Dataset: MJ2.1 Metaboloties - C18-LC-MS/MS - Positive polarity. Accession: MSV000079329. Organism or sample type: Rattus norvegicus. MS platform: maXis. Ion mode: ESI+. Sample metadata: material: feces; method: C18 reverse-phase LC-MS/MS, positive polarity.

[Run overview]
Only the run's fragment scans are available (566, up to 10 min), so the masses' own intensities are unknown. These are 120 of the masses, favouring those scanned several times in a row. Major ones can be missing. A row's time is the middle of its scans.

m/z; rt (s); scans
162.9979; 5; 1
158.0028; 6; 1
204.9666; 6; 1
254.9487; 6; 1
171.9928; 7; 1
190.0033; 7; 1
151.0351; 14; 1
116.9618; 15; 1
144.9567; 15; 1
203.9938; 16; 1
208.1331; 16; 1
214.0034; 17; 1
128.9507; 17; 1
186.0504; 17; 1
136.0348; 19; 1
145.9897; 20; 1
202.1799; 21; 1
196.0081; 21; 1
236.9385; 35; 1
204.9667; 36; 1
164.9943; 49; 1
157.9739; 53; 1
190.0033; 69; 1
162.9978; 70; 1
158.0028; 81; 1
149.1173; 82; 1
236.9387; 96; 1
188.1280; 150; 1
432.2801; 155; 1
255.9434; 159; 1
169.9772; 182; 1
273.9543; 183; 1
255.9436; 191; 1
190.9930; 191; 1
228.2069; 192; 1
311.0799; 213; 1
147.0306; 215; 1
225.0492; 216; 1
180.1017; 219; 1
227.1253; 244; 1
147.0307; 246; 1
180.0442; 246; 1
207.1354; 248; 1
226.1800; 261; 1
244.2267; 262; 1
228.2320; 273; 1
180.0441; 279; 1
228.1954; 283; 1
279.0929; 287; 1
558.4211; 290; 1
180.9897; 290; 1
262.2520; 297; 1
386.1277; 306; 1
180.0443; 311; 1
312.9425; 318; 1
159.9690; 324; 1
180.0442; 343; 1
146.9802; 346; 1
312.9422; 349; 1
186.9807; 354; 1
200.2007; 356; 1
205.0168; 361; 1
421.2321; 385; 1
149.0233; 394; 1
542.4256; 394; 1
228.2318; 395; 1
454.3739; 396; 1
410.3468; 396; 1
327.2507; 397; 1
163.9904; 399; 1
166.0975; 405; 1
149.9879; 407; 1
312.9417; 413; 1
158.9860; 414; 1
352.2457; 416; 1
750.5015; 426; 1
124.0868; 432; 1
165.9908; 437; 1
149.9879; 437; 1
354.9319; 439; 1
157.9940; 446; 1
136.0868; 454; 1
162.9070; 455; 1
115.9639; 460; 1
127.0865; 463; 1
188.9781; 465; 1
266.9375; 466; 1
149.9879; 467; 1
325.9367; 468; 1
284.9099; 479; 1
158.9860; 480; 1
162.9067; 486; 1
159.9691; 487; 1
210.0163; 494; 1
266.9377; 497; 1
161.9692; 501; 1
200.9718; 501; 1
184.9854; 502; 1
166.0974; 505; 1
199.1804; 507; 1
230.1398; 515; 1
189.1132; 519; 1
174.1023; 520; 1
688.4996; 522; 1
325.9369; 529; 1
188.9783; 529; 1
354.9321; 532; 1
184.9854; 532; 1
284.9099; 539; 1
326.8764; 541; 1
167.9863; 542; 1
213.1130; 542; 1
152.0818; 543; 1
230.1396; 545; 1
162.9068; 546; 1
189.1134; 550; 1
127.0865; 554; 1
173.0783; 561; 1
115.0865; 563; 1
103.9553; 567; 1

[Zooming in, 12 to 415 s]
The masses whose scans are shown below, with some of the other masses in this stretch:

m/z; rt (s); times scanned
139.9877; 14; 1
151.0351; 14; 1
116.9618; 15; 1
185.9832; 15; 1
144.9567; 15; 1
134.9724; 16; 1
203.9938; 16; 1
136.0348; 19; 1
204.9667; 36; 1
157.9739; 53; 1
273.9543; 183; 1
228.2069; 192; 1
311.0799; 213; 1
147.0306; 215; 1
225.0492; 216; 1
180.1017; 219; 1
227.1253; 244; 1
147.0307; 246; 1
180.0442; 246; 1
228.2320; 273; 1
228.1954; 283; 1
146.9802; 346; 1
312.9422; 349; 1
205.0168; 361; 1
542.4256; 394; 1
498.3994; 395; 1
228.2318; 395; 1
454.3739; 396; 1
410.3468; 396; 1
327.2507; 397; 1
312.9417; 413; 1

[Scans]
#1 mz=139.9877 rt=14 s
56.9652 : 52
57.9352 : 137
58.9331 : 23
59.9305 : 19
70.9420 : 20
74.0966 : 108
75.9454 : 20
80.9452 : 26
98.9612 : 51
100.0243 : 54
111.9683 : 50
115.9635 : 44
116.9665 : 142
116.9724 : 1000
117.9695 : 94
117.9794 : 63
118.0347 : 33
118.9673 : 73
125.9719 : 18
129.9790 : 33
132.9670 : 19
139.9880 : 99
Reads as inorganic or metal-containing ion.

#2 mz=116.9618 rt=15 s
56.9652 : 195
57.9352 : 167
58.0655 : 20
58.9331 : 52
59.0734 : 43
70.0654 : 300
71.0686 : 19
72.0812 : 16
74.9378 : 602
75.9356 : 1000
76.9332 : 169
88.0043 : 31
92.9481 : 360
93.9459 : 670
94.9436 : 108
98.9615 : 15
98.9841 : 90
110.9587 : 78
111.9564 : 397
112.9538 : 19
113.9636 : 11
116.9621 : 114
Reads as inorganic or metal-containing ion.

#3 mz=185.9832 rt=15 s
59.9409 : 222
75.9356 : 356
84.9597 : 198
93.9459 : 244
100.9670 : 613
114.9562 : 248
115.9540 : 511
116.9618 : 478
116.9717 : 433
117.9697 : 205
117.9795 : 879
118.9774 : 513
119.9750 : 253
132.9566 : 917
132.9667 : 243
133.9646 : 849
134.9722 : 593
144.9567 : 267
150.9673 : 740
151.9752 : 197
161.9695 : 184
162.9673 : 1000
Reads as inorganic or metal-containing ion.

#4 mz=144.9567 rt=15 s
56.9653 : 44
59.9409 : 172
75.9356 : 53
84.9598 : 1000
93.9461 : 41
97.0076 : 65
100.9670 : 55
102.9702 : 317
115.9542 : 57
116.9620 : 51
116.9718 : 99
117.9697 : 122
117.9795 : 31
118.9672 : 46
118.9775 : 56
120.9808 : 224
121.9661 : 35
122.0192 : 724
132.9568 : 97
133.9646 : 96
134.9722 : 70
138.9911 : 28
Reads as inorganic or metal-containing ion.

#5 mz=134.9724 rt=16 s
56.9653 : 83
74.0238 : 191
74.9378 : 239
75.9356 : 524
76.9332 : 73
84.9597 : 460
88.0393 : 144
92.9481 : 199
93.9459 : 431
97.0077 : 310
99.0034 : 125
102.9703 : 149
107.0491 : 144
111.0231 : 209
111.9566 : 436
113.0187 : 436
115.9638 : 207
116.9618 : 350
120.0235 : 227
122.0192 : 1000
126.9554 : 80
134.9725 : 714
Reads as inorganic or metal-containing ion.

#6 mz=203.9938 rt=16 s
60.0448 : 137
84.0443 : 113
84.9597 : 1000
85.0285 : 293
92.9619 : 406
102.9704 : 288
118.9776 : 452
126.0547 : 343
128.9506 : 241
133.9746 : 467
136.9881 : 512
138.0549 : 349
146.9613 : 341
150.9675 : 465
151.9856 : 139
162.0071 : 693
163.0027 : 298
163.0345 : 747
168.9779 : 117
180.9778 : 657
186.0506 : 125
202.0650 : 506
No confident match or formula.

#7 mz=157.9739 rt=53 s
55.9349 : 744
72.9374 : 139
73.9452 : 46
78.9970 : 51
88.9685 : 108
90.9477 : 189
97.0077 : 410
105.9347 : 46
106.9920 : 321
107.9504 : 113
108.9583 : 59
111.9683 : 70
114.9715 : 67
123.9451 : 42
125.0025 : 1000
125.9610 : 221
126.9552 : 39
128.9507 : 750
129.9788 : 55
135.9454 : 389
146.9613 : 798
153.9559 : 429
Reads as inorganic or metal-containing ion.

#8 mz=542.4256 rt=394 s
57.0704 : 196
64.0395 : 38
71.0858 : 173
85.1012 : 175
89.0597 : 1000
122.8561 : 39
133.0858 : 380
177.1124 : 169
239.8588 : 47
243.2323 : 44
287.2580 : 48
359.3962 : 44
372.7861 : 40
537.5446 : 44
Tentatively CCCCCCCCCCCOCCOCCOCCOCCOCCOCCOCCOCCO or a related isomer (C27H56O9, [M+NH4]+). Likely class: Organooxygen compounds.
Fragment ions:
  287.2580 C17H35O3+
  243.2323 C15H31O2+
  177.1124 C8H17O4+
  133.0858 C6H13O3+
  89.0597 C4H9O2+
  85.1012 C6H13+
  71.0858 C5H11+
  57.0704 C4H9+

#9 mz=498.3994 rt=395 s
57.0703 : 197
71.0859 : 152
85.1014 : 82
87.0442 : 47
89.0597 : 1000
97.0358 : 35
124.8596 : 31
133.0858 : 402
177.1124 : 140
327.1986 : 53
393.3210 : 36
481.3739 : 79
Tentatively CCCCCCCCCCCOCCOCCOCCOCCOCCOCCOCCO or a related isomer (C25H52O8, [M+NH4]+). Likely class: Organooxygen compounds.
Fragment ions:
  481.3739 C25H53O8+
  177.1124 C8H17O4+
  133.0858 C6H13O3+
  89.0597 C4H9O2+
  87.0442 C4H7O2+
  85.1014 C6H13+
  71.0859 C5H11+
  57.0703 C4H9+

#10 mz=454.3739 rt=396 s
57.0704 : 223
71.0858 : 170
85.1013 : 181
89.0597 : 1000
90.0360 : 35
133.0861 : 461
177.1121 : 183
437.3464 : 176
Tentatively CCCCCCCCCCCOCCOCCOCCOCCOCCOCCO or a related isomer (C23H48O7, [M+NH4]+). Likely class: Organooxygen compounds.
Fragment ions:
  437.3464 C23H49O7+
  177.1121 C8H17O4+
  133.0861 C6H13O3+
  89.0597 C4H9O2+
  85.1013 C6H13+
  71.0858 C5H11+
  57.0704 C4H9+

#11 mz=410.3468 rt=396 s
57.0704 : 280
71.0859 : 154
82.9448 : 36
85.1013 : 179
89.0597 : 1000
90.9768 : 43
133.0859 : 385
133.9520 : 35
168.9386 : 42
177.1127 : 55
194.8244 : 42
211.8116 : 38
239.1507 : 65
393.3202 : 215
Tentatively 2-[2-[2-[2-(2-undecoxyethoxy)ethoxy]ethoxy]ethoxy]ethanol, CCCCCCCCCCCOCCOCCOCCOCCOCCO or a related isomer (C21H44O6, [M+NH4]+). Likely class: Organooxygen compounds.
Fragment ions:
  393.3202 C21H45O6+
  85.1013 C6H13+
  71.0859 C5H11+
  57.0704 C4H9+

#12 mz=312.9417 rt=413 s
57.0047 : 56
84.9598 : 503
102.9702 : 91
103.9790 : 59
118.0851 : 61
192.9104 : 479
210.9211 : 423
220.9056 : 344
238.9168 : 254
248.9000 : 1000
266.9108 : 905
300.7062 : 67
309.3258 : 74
Reads as inorganic or metal-containing ion.

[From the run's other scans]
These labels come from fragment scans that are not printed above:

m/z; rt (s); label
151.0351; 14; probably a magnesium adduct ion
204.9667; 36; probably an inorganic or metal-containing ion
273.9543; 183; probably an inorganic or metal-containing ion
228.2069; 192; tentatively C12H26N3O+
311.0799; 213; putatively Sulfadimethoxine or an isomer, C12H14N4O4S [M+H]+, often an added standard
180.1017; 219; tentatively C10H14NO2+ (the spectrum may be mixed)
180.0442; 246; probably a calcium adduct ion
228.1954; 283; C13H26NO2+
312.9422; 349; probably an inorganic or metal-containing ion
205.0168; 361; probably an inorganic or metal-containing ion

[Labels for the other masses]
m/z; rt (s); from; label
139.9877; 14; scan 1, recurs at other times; probably an inorganic or metal-containing ion (perhaps background, or a peak's tail)
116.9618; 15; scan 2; probably an inorganic or metal-containing ion
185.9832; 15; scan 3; probably an inorganic or metal-containing ion
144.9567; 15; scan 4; probably an inorganic or metal-containing ion
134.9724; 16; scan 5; probably an inorganic or metal-containing ion
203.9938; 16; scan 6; unknown
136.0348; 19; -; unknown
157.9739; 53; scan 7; probably an inorganic or metal-containing ion
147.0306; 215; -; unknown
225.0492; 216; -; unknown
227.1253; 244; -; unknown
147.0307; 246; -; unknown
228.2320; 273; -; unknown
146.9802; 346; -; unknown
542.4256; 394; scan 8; tentatively CCCCCCCCCCCOCCOCCOCCOCCOCCOCCOCCOCCO or an isomer, C27H56O9 [M+NH4]+, usually a lab contaminant
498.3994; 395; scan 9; tentatively CCCCCCCCCCCOCCOCCOCCOCCOCCOCCOCCO or an isomer, C25H52O8 [M+NH4]+, usually a lab contaminant
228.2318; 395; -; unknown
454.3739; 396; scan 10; tentatively CCCCCCCCCCCOCCOCCOCCOCCOCCOCCO or an isomer, C23H48O7 [M+NH4]+, usually a lab contaminant
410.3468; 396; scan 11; tentatively 2-[2-[2-[2-(2-undecoxyethoxy)ethoxy]ethoxy]ethoxy]ethanol or an isomer, C21H44O6 [M+NH4]+, usually a lab contaminant
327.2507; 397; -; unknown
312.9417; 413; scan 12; probably an inorganic or metal-containing ion